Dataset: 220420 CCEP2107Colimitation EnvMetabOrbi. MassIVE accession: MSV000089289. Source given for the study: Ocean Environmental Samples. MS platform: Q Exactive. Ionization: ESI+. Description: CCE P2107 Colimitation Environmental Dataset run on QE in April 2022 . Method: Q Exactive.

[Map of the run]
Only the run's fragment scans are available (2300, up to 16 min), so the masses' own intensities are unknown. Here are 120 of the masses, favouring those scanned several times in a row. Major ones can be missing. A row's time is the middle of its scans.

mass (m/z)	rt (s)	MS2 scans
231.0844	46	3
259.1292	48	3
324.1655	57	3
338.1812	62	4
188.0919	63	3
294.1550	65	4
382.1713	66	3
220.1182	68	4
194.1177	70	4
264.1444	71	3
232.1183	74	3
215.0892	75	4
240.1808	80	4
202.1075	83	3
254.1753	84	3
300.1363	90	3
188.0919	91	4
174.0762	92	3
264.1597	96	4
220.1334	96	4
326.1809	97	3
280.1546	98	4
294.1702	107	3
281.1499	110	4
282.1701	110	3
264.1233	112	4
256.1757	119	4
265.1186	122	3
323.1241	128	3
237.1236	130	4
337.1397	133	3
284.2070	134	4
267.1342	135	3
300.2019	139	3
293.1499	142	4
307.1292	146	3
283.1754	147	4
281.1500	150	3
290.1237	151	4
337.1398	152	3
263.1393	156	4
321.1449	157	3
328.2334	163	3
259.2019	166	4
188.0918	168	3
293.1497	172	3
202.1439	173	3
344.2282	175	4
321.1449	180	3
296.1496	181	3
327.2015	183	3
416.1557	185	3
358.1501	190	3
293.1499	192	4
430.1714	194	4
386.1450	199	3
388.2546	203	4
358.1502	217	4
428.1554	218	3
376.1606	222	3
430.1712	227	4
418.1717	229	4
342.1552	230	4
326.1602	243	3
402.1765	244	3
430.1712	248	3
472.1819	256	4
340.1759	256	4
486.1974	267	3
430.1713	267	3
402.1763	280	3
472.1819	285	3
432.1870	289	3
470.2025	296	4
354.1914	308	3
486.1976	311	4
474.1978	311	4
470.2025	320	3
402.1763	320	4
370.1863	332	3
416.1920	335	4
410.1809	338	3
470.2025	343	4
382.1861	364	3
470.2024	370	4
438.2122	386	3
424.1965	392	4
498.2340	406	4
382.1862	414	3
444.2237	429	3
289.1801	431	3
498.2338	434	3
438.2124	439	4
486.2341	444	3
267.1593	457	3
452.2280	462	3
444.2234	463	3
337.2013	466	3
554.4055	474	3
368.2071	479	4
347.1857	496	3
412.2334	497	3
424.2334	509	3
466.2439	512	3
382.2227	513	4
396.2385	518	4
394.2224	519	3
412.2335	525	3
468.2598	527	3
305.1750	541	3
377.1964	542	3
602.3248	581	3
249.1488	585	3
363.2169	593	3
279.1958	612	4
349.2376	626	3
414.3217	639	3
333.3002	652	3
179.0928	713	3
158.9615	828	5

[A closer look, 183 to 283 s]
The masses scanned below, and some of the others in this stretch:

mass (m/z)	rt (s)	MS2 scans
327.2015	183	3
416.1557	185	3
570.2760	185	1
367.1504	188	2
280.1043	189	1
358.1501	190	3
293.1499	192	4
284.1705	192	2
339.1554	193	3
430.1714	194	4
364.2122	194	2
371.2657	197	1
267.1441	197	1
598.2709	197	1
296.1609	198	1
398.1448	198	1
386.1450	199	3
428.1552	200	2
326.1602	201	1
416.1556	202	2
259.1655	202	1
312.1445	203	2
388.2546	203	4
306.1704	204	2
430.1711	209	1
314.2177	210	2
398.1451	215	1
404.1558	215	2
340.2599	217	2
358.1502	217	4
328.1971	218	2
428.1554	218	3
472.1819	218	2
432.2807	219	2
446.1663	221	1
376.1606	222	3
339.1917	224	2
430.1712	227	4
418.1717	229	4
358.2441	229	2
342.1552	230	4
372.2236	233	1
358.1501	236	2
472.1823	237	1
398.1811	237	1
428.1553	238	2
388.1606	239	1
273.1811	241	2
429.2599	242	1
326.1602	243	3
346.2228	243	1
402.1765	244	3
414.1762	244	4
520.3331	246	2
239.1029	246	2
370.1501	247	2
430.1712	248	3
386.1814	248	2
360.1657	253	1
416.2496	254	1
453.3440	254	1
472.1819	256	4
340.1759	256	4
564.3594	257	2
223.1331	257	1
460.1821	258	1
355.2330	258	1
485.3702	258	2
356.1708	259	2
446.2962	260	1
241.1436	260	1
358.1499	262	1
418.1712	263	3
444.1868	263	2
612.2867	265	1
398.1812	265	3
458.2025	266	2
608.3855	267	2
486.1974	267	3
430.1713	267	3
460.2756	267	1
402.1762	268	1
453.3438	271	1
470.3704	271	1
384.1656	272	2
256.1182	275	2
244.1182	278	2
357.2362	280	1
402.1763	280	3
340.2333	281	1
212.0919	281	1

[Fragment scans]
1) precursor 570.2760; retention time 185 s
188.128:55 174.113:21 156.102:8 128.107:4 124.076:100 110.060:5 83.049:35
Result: Ion formula probably C24H44NO14+. Estimated probability 0.63.
Peak assignments:
- 83.049 C5H7O+
- 110.060 C6H8NO+
- 124.076 C7H10NO+
- 128.107 C7H14NO+
- 156.102 C8H14NO2+
- 174.113 C8H16NO3+
- 188.128 C9H18NO3+

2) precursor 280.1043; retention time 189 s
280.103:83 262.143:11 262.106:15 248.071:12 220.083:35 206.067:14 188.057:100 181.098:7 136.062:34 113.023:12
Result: Likely formula C11H13N5O4 ([M+H]+, ion C11H14N5O4+). Estimated probability 0.96. Likely class: Carboxylic acids and derivatives.
Chance of each structure for C11H13N5O4 [M+H]+:
- COC(=O)CC(Nc1ncnc2nc[nH]c12)C(=O)OC (in silico), p=0.17
- none of these, p=0.83
Peak assignments:
- 113.023 C5H5O3+ (C6H9N5O lost)
- 136.062 C5H6N5+ (C6H8O4 lost)
- 181.098 C9H13N2O2+ (C2HN3O2 lost)
- 188.057 C8H6N5O+ (C3H8O3 lost)
- 206.067 C8H8N5O2+ (C3H6O2 lost)
- 220.083 C9H10N5O2+ (C2H4O2 lost)
- 280.103 precursor

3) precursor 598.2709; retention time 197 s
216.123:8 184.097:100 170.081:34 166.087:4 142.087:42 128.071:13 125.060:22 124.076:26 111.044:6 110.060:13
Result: Ion formula probably C25H44NO15+. Estimated probability 0.54.
Peak assignments:
- 110.060 C6H8NO+
- 111.044 C6H7O2+
- 124.076 C7H10NO+
- 125.060 C7H9O2+
- 128.071 C6H10NO2+
- 142.087 C7H12NO2+
- 166.087 C9H12NO2+
- 170.081 C8H12NO3+
- 184.097 C9H14NO3+
- 216.123 C10H18NO4+

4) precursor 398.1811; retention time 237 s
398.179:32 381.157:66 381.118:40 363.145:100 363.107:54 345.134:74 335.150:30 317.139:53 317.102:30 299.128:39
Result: Likely formula C19H24O8 ([M+NH4]+, ion C19H28NO8+). Estimated probability 0.97.
Peak assignments:
- 299.128 C18H19O4+
- 317.102 C17H17O6+
- 317.139 C18H21O5+
- 335.150 C18H23O6+ (CH5NO2 lost)
- 345.134 C19H21O6+ (2 H2O + NH3 lost)
- 363.145 C19H23O7+ (H2O + NH3 lost)
- 398.179 precursor

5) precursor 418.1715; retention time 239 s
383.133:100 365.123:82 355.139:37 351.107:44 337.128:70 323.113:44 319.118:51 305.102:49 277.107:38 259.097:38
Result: Likely formula C18H24O10 ([M+NH4]+, ion C18H28NO10+). Estimated probability 0.94.
Peak assignments:
- 259.097 C15H15O4+
- 277.107 C15H17O5+
- 305.102 C16H17O6+
- 319.118 C17H19O6+
- 323.113 C16H19O7+
- 337.128 C17H21O7+
- 351.107 C17H19O8+
- 355.139 C17H23O8+ (CH5NO2 lost)
- 365.123 C18H21O8+ (2 H2O + NH3 lost)
- 383.133 C18H23O9+ (H2O + NH3 lost)

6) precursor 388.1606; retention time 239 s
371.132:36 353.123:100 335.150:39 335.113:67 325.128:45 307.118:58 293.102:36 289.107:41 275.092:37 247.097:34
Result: Likely formula C17H22O9 ([M+NH4]+, ion C17H26NO9+). Estimated probability 0.97. Likely class: Prenol lipids.
Peak assignments:
- 247.097 C14H15O4+
- 275.092 C15H15O5+
- 289.107 C16H17O5+
- 293.102 C15H17O6+
- 307.118 C16H19O6+
- 325.128 C16H21O7+ (CH5NO2 lost)
- 335.113 C17H19O7+ (2 H2O + NH3 lost)
- 353.123 C17H21O8+ (H2O + NH3 lost)

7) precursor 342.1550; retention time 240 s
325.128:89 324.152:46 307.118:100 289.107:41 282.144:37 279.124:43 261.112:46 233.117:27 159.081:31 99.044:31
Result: Composition C16H24NO7+; not identified further. Estimated probability 1.00.
Peak assignments:
- 99.044 C5H7O2+
- 159.081 C11H11O+ (C5H13NO6 lost)
- 233.117 C14H17O3+ (C2H7NO4 lost)
- 261.112 C15H17O4+
- 279.124 C15H19O5+ (CH5NO2 lost)
- 289.107 C16H17O5+ (2 H2O + NH3 lost)
- 307.118 C16H19O6+ (H2O + NH3 lost)
- 325.128 C16H21O7+ (NH3 lost)

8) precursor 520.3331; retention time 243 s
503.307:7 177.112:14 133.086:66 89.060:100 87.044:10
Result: Putatively undecaethylene glycol (C22H46O12, [M+NH4]+): OCCOCCOCCOCCOCCOCCOCCOCCOCCOCCOCCO.
Peak assignments:
- 87.044 C4H7O2+
- 89.060 C4H9O2+ from *CCOCCO
- 133.086 C6H13O3+ from *CCOCCOCCO
- 177.112 C8H17O4+ from *CCOCCOCCOCCO
- 503.307 C22H47O12+ (NH3 lost)

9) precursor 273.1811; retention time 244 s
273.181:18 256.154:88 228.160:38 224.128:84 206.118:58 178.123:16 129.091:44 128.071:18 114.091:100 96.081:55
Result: Likely formula C13H24N2O4 ([M+H]+, ion C13H25N2O4+). Estimated probability 0.97. Likely class: Fatty Acyls.
Chance of each structure for C13H24N2O4 [M+H]+:
- COC(=O)CCCCCNC(=O)CCCCC(N)=O (in silico), p=0.19
- none of these, p=0.81
Peak assignments:
- 96.081 C6H10N+ (C7H15NO4 lost)
- 114.091 C6H12NO+ (C7H13NO3 lost)
- 128.071 C6H10NO2+ (C7H15NO2 lost)
- 129.091 C7H13O2+ (C6H12N2O2 lost)
- 178.123 C11H16NO+
- 206.118 C12H16NO2+
- 224.128 C12H18NO3+
- 228.160 C12H22NO3+ (CH3NO lost)
- 256.154 C13H22NO4+ (NH3 lost)
- 273.181 precursor

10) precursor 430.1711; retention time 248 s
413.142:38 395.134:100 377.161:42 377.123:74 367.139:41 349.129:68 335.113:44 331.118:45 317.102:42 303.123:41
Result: Likely formula C19H24O10 ([M+NH4]+, ion C19H28NO10+). Estimated probability 0.96.
Peak assignments:
- 303.123 C17H19O5+
- 317.102 C17H17O6+
- 331.118 C18H19O6+
- 335.113 C17H19O7+
- 349.129 C18H21O7+
- 367.139 C18H23O8+ (CH5NO2 lost)
- 377.123 C19H21O8+ (2 H2O + NH3 lost)
- 395.134 C19H23O9+ (H2O + NH3 lost)

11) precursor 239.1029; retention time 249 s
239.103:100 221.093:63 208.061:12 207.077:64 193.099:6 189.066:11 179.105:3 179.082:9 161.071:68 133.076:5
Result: Likely formula C11H14N2O4 ([M+H]+, ion C11H15N2O4+). Estimated probability 0.99.
Chance of each structure for C11H14N2O4 [M+H]+:
- 3-[5-(3-methoxy-3-oxopropyl)pyrazin-2-yl]propanoic acid, COC(=O)CCc1cnc(CCC(=O)O)cn1, p=0.18
- none of these, p=0.82
Peak assignments:
- 133.076 C8H9N2+ (C3H6O4 lost)
- 161.071 C9H9N2O+ (C2H6O3 lost)
- 179.082 C9H11N2O2+ (C2H4O2 lost)
- 189.066 C10H9N2O2+
- 207.077 C10H11N2O3+ (CH4O lost)
- 208.061 C10H10NO4+ (CH5N lost)
- 221.093 C11H13N2O3+ (H2O lost)
- 239.103 precursor

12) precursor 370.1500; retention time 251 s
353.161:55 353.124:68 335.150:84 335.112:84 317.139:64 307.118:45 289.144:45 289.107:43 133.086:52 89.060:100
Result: Composition C17H24NO8+; not identified further. Estimated probability 0.99.
Peak assignments:
- 89.060 C4H9O2+
- 133.086 C6H13O3+
- 289.107 C16H17O5+
- 307.118 C16H19O6+ (CH5NO2 lost)
- 335.112 C17H19O7+ (H2O + NH3 lost)
- 353.124 C17H21O8+ (NH3 lost)

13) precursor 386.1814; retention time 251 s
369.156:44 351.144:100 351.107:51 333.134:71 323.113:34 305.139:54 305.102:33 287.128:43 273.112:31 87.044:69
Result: Likely formula C18H24O8 ([M+NH4]+, ion C18H28NO8+). Estimated probability 0.98.
Peak assignments:
- 87.044 C4H7O2+
- 273.112 C16H17O4+
- 287.128 C17H19O4+
- 305.102 C16H17O6+
- 305.139 C17H21O5+
- 323.113 C16H19O7+
- 333.134 C18H21O6+ (2 H2O + NH3 lost)
- 351.144 C18H23O7+ (H2O + NH3 lost)
- 369.156 C18H25O8+ (NH3 lost)

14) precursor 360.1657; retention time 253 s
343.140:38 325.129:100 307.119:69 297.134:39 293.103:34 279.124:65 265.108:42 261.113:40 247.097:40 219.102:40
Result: Likely formula C16H22O8 ([M+NH4]+, ion C16H26NO8+). Estimated probability 0.99.
Peak assignments:
- 219.102 C13H15O3+
- 247.097 C14H15O4+
- 261.113 C15H17O4+
- 265.108 C14H17O5+
- 279.124 C15H19O5+
- 293.103 C15H17O6+
- 297.134 C15H21O6+ (CH5NO2 lost)
- 307.119 C16H19O6+ (2 H2O + NH3 lost)
- 325.129 C16H21O7+ (H2O + NH3 lost)
- 343.140 C16H23O8+ (NH3 lost)

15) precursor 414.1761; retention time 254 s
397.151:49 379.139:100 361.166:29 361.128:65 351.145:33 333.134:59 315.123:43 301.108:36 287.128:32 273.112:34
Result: Likely formula C19H24O9 ([M+NH4]+, ion C19H28NO9+). Estimated probability 0.98.
Peak assignments:
- 273.112 C16H17O4+
- 287.128 C17H19O4+
- 301.108 C17H17O5+
- 315.123 C18H19O5+
- 333.134 C18H21O6+
- 351.145 C18H23O7+ (CH5NO2 lost)
- 361.128 C19H21O7+ (2 H2O + NH3 lost)
- 379.139 C19H23O8+ (H2O + NH3 lost)
- 397.151 C19H25O9+ (NH3 lost)

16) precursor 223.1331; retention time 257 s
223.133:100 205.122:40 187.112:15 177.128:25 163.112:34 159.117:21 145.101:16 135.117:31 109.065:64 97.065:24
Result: Composition C13H19O3+; not identified further. Estimated probability 1.00.
Peak assignments:
- 97.065 C6H9O+ (C7H10O2 lost)
- 109.065 C7H9O+ (C6H10O2 lost)
- 135.117 C10H15+ (C3H4O3 lost)
- 145.101 C11H13+ (C2H6O3 lost)
- 159.117 C12H15+ (CH2O2 + H2O lost)
- 163.112 C11H15O+ (C2H4O2 lost)
- 177.128 C12H17O+ (CH2O2 lost)
- 187.112 C13H15O+ (2 H2O lost)
- 205.122 C13H17O2+ (H2O lost)
- 223.133 precursor

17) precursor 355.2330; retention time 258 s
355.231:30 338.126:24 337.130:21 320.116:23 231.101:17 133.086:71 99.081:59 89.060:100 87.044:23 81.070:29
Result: Likely formula C16H34O8 ([M+H]+, ion C16H35O8+). Estimated probability 0.90.
Peak assignments:
- 81.070 C6H9+
- 87.044 C4H7O2+
- 89.060 C4H9O2+
- 99.081 C6H11O+
- 133.086 C6H13O3+
- 355.231 precursor

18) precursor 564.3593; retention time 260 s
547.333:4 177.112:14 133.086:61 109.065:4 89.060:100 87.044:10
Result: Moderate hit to dodecaethylene glycol, OCCOCCOCCOCCOCCOCCOCCOCCOCCOCCOCCOCCO; C24H50O13 as [M+NH4]+. The formula is firmer than the structure. (Organic oxygen compounds > Organooxygen compounds).
Peak assignments:
- 87.044 C4H7O2+
- 89.060 C4H9O2+
- 133.086 C6H13O3+
- 177.112 C8H17O4+
- 547.333 C24H51O13+ (NH3 lost)

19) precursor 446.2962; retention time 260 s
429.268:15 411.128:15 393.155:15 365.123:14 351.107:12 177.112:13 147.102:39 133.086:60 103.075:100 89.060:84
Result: Likely formula C19H40O10 ([M+NH4]+, ion C19H44NO10+). Estimated probability 0.99. Likely class: Organooxygen compounds.
Chance of each structure for C19H40O10 [M+NH4]+:
- nonaethylene glycol monomethyl ether, COCCOCCOCCOCCOCCOCCOCCOCCOCCO, p=0.25
- none of these, p=0.75
Peak assignments:
- 89.060 C4H9O2+
- 103.075 C5H11O2+
- 133.086 C6H13O3+
- 147.102 C7H15O3+
- 177.112 C8H17O4+

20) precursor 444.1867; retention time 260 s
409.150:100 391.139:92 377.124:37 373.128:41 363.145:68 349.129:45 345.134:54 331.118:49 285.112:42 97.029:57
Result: Likely formula C20H26O10 ([M+NH4]+, ion C20H30NO10+). Estimated probability 0.95.
Peak assignments:
- 97.029 C5H5O2+
- 285.112 C17H17O4+
- 331.118 C18H19O6+
- 345.134 C19H21O6+
- 349.129 C18H21O7+
- 363.145 C19H23O7+
- 373.128 C20H21O7+
- 377.124 C19H21O8+
- 391.139 C20H23O8+ (2 H2O + NH3 lost)
- 409.150 C20H25O9+ (H2O + NH3 lost)

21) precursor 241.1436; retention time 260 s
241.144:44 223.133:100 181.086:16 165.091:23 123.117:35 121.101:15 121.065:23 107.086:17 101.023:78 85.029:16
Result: Likely formula C13H20O4 ([M+H]+, ion C13H21O4+). Estimated probability 0.95.
Peak assignments:
- 85.029 C4H5O2+ (C9H16O2 lost)
- 101.023 C4H5O3+ (C9H16O lost)
- 107.086 C8H11+ (C5H10O4 lost)
- 121.065 C8H9O+ (C5H12O3 lost)
- 121.101 C9H13+ (C4H8O4 lost)
- 123.117 C9H15+ (C4H6O4 lost)
- 165.091 C10H13O2+ (C3H8O2 lost)
- 181.086 C10H13O3+ (C3H8O lost)
- 223.133 C13H19O3+ (H2O lost)
- 241.144 precursor

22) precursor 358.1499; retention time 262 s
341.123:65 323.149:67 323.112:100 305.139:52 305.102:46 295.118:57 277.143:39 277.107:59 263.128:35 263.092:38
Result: Likely formula C16H20O8 ([M+NH4]+, ion C16H24NO8+). Estimated probability 1.00.
Peak assignments:
- 263.092 C14H15O5+
- 263.128 C15H19O4+ (CH5NO4 lost)
- 277.107 C15H17O5+
- 295.118 C15H19O6+ (CH5NO2 lost)
- 305.102 C16H17O6+ (2 H2O + NH3 lost)
- 323.112 C16H19O7+ (H2O + NH3 lost)
- 341.123 C16H21O8+ (NH3 lost)

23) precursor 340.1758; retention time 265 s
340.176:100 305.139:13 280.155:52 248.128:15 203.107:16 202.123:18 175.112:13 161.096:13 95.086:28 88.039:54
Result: Composition C17H26NO6+; not identified further. Estimated probability 1.00. Likely class: Carboxylic acids and derivatives.
Peak assignments:
- 88.039 C3H6NO2+
- 95.086 C7H11+
- 161.096 C11H13O+ (C6H13NO5 lost)
- 175.112 C12H15O+ (C5H11NO5 lost)
- 202.123 C13H16NO+ (C4H10O5 lost)
- 203.107 C13H15O2+ (C4H11NO4 lost)
- 248.128 C14H18NO3+ (C3H8O3 lost)
- 280.155 C15H22NO4+ (C2H4O2 lost)
- 305.139 C17H21O5+ (H2O + NH3 lost)
- 340.176 precursor

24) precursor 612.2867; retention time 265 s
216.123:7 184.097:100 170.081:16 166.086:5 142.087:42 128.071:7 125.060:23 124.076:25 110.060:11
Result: Ion formula probably C26H46NO15+. Estimated probability 0.78. Likely class: Organooxygen compounds.
Peak assignments:
- 110.060 C6H8NO+
- 124.076 C7H10NO+
- 125.060 C7H9O2+
- 128.071 C6H10NO2+
- 142.087 C7H12NO2+
- 166.086 C9H12NO2+
- 170.081 C8H12NO3+
- 184.097 C9H14NO3+
- 216.123 C10H18NO4+

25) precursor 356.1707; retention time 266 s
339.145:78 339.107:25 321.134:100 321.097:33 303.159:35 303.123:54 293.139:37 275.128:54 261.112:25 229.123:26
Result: Likely formula C17H22O7 ([M+NH4]+, ion C17H26NO7+). Estimated probability 0.97.
Peak assignments:
- 229.123 C15H17O2+
- 261.112 C15H17O4+
- 275.128 C16H19O4+
- 293.139 C16H21O5+ (CH5NO2 lost)
- 303.123 C17H19O5+ (2 H2O + NH3 lost)
- 321.134 C17H21O6+ (H2O + NH3 lost)
- 339.145 C17H23O7+ (NH3 lost)

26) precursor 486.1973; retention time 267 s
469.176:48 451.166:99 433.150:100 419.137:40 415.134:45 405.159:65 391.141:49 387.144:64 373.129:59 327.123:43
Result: Composition C22H32NO11+; not identified further. Estimated probability 1.00.
Peak assignments:
- 327.123 C19H19O5+
- 373.129 C20H21O7+
- 387.144 C21H23O7+
- 433.150 C22H25O9+ (2 H2O + NH3 lost)

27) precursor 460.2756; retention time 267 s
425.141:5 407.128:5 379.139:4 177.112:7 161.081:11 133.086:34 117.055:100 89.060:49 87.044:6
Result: Likely formula C19H38O11 ([M+NH4]+, ion C19H42NO11+). Estimated probability 1.00.
Chance of each structure for C19H38O11 [M+NH4]+:
- COC(=O)COCCOCCOCCOCCOCCOCCOCCOCCO, p=0.23
- O=C(O)CCOCCOCCOCCOCCOCCOCCOCCOCCO, p=0.07
- none of these, p=0.70
Peak assignments:
- 87.044 C4H7O2+
- 89.060 C4H9O2+
- 117.055 C5H9O3+
- 133.086 C6H13O3+
- 161.081 C7H13O4+
- 177.112 C8H17O4+

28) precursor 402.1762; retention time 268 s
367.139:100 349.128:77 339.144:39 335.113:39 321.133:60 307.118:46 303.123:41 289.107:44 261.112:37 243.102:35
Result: Likely formula C18H24O9 ([M+NH4]+, ion C18H28NO9+). Estimated probability 1.00.
Peak assignments:
- 243.102 C15H15O3+
- 261.112 C15H17O4+
- 289.107 C16H17O5+
- 303.123 C17H19O5+
- 307.118 C16H19O6+
- 321.133 C17H21O6+
- 335.113 C17H19O7+
- 339.144 C17H23O7+ (CH5NO2 lost)
- 349.128 C18H21O7+ (2 H2O + NH3 lost)
- 367.139 C18H23O8+ (H2O + NH3 lost)

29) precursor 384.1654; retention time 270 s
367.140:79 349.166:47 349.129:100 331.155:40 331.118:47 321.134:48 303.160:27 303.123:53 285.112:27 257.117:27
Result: Composition C18H26NO8+; not identified further. Estimated probability 1.00.
Peak assignments:
- 257.117 C16H17O3+
- 285.112 C17H17O4+
- 303.123 C17H19O5+
- 321.134 C17H21O6+ (CH5NO2 lost)
- 331.118 C18H19O6+ (2 H2O + NH3 lost)
- 349.129 C18H21O7+ (H2O + NH3 lost)
- 367.140 C18H23O8+ (NH3 lost)

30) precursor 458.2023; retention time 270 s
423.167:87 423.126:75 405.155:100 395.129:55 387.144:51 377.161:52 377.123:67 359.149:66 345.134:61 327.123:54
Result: Likely formula C21H28O10 ([M+NH4]+, ion C21H32NO10+). Estimated probability 0.95.
Peak assignments:
- 327.123 C19H19O5+
- 345.134 C19H21O6+
- 359.149 C20H23O6+
- 377.123 C19H21O8+
- 377.161 C20H25O7+
- 387.144 C21H23O7+
- 405.155 C21H25O8+ (2 H2O + NH3 lost)

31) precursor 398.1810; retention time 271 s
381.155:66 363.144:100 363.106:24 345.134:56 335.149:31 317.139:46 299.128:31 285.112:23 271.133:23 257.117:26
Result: Likely formula C19H24O8 ([M+NH4]+, ion C19H28NO8+). Estimated probability 0.97.
Peak assignments:
- 257.117 C16H17O3+
- 271.133 C17H19O3+
- 285.112 C17H17O4+
- 299.128 C18H19O4+
- 317.139 C18H21O5+
- 335.149 C18H23O6+ (CH5NO2 lost)
- 345.134 C19H21O6+ (2 H2O + NH3 lost)
- 363.144 C19H23O7+ (H2O + NH3 lost)
- 381.155 C19H25O8+ (NH3 lost)

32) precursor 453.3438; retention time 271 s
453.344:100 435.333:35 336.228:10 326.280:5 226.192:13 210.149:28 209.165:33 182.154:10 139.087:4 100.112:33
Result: Composition C24H45N4O4+; not identified further. Estimated probability 1.00. Likely class: Lactams.
Peak assignments:
- 100.112 C6H14N+
- 139.087 C7H11N2O+
- 182.154 C11H20NO+
- 209.165 C12H21N2O+
- 210.149 C12H20NO2+
- 226.192 C12H24N3O+
- 326.280 C18H36N3O2+ (C6H9NO2 lost)
- 336.228 C18H30N3O3+ (C6H15NO lost)
- 435.333 C24H43N4O3+ (H2O lost)
- 453.344 precursor

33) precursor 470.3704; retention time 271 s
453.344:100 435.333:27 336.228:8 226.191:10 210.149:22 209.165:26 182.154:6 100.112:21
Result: [M+NH4]+ of C24H44N4O4; best candidate, uncertain: O=C1CCCCC(=O)NCCCCCCNC(=O)CCCCC(=O)NCCCCCCN1. Estimated probability 0.68. Likely class: Lactams.
Chance of each structure for C24H44N4O4 [M+NH4]+:
- O=C1CCCCC(=O)NCCCCCCNC(=O)CCCCC(=O)NCCCCCCN1, p=0.68
- none of these, p=0.32
Peak assignments:
- 100.112 C6H14N+
- 182.154 C11H20NO+
- 209.165 C12H21N2O+
- 210.149 C12H20NO2+
- 226.191 C12H24N3O+
- 435.333 C24H43N4O3+ (H2O + NH3 lost)
- 453.344 C24H45N4O4+ (NH3 lost)

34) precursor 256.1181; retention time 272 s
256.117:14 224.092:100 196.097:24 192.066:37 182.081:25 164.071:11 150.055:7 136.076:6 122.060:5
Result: Likely formula C12H17NO5 ([M+H]+, ion C12H18NO5+). Estimated probability 0.94.
Chance of each structure for C12H17NO5 [M+H]+:
- COC(=O)CCC1(C)C=C(CC(=O)OC)NC1=O, p=0.08
- COC(=O)C=C1CNC(=O)C1(C)CCC(=O)OC, p=0.06
- COC(=O)CCC1C(=O)NC2(C)OC(=O)CC12C, p=0.04
- none of these, p=0.82
Peak assignments:
- 122.060 C7H8NO+ (C5H10O4 lost)
- 136.076 C8H10NO+ (C4H8O4 lost)
- 150.055 C8H8NO2+ (C4H10O3 lost)
- 164.071 C9H10NO2+ (C3H8O3 lost)
- 182.081 C9H12NO3+ (C3H6O2 lost)
- 192.066 C10H10NO3+
- 196.097 C10H14NO3+ (C2H4O2 lost)
- 224.092 C11H14NO4+ (CH4O lost)
- 256.117 precursor

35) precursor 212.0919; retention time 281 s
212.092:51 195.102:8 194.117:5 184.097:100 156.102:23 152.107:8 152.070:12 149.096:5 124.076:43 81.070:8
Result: Composition C10H14NO4+; not identified further. Estimated probability 0.99.
Peak assignments:
- 81.070 C6H9+ (C4H5NO4 lost)
- 124.076 C7H10NO+ (C3H4O3 lost)
- 152.070 C8H10NO2+ (C2H4O2 lost)
- 156.102 C8H14NO2+ (C2O2 lost)
- 184.097 C9H14NO3+ (CO lost)
- 212.092 precursor

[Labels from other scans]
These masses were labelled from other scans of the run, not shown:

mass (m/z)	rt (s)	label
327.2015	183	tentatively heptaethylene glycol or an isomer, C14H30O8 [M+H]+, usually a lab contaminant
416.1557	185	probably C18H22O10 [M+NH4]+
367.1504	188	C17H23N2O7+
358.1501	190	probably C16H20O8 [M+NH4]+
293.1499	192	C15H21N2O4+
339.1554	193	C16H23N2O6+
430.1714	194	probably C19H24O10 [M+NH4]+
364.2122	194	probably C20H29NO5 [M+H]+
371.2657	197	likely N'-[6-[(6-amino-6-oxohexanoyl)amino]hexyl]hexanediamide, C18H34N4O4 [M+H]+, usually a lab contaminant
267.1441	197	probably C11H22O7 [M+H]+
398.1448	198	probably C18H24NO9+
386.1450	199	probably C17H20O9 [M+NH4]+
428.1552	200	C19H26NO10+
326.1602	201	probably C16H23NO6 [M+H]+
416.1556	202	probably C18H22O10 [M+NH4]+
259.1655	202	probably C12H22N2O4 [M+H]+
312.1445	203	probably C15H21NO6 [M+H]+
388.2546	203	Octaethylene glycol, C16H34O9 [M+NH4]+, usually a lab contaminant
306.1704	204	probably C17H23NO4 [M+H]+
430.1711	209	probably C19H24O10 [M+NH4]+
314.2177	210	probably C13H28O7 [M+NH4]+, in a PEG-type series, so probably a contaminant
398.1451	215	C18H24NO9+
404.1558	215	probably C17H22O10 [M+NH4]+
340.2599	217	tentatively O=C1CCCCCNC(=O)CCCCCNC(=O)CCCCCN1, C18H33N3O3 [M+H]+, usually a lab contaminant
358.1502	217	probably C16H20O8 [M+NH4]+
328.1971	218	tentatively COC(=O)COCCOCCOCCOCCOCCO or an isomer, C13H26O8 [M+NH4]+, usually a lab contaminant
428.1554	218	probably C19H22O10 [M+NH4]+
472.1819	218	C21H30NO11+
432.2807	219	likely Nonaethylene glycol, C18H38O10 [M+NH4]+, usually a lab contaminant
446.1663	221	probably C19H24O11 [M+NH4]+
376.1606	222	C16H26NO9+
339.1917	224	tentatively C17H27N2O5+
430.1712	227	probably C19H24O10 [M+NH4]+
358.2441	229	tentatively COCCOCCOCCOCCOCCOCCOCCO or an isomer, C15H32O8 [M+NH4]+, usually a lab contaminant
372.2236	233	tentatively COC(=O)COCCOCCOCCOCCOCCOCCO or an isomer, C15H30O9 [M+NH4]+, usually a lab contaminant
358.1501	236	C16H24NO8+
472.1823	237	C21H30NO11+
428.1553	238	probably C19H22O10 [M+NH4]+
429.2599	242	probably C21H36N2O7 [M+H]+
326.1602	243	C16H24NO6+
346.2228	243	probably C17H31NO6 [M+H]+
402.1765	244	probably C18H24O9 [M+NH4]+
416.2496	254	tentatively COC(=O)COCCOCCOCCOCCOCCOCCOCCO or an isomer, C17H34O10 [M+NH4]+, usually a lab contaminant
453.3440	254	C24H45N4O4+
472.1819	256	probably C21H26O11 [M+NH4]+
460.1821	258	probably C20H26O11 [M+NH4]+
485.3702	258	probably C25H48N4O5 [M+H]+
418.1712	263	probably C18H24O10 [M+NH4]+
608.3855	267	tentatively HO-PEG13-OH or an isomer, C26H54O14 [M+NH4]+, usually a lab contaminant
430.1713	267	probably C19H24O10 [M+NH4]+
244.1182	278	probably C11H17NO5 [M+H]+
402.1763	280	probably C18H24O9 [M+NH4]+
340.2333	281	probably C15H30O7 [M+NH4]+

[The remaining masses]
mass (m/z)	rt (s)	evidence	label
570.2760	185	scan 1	tentatively C24H44NO14+
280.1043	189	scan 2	probably C11H13N5O4 [M+H]+
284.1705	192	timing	probably [M+NH4]+ of the molecule that gives 267.1441 (C11H22O7)
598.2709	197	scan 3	tentatively C25H44NO15+
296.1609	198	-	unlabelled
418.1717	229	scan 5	probably C18H24O10 [M+NH4]+
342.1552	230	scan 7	C16H24NO7+
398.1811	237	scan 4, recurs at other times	probably C19H24O8 [M+NH4]+ (perhaps background, or a peak's tail)
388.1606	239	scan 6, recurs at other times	probably C17H22O9 [M+NH4]+ (perhaps background, or a peak's tail)
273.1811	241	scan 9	probably C13H24N2O4 [M+H]+
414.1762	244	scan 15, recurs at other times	probably C19H24O9 [M+NH4]+ (perhaps background, or a peak's tail)
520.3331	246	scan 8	putatively undecaethylene glycol, C22H46O12 [M+NH4]+, usually a lab contaminant
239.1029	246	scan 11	probably C11H14N2O4 [M+H]+
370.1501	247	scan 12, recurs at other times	C17H24NO8+ (perhaps background, or a peak's tail)
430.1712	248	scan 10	probably C19H24O10 [M+NH4]+
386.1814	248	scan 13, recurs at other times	probably C18H24O8 [M+NH4]+ (perhaps background, or a peak's tail)
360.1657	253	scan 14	probably C16H22O8 [M+NH4]+
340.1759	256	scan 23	C17H26NO6+
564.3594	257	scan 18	tentatively dodecaethylene glycol or an isomer, C24H50O13 [M+NH4]+, usually a lab contaminant
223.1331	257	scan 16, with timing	probably [M+H-H2O]+ of the molecule that gives 241.1436 (C13H20O4)
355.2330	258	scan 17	probably C16H34O8 [M+H]+
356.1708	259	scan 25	probably C17H22O7 [M+NH4]+
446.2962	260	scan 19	probably C19H40O10 [M+NH4]+, in a PEG-type series, so probably a contaminant
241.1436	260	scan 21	probably C13H20O4 [M+H]+
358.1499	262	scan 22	probably C16H20O8 [M+NH4]+
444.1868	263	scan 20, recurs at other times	probably C20H26O10 [M+NH4]+ (perhaps background, or a peak's tail)
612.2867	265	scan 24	tentatively C26H46NO15+
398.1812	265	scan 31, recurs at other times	probably C19H24O8 [M+NH4]+ (perhaps background, or a peak's tail)
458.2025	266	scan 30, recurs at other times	probably C21H28O10 [M+NH4]+ (perhaps background, or a peak's tail)
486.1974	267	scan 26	C22H32NO11+
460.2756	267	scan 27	probably C19H38O11 [M+NH4]+, in a PEG-type series, so probably a contaminant
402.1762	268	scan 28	probably C18H24O9 [M+NH4]+
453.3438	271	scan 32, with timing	probably [M+H]+ of the molecule that gives 470.3704 (tentatively O=C1CCCCC(=O)NCCCCCCNC(=O)CCCCC(=O)NCCCCCCN1), usually a lab contaminant
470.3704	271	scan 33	tentatively O=C1CCCCC(=O)NCCCCCCNC(=O)CCCCC(=O)NCCCCCCN1, C24H44N4O4 [M+NH4]+, usually a lab contaminant
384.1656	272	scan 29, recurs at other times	C18H26NO8+ (perhaps background, or a peak's tail)
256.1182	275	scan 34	probably C12H17NO5 [M+H]+
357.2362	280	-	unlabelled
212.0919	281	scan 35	C10H14NO4+

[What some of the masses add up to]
- At 197 s, 2 masses probably come from one molecule, C11H22O7: 267.1441 [M+H]+ and 284.1705 [M+NH4]+.
- At 260 s, 2 masses probably come from one molecule, C13H20O4: 241.1436 [M+H]+ and 223.1331 [M+H-H2O]+.
- At 271 s, 2 masses probably come from one molecule, tentatively O=C1CCCCC(=O)NCCCCCCNC(=O)CCCCC(=O)NCCCCCCN1 (C24H44N4O4), usually a lab contaminant: 470.3704 [M+NH4]+ and 453.3438 [M+H]+.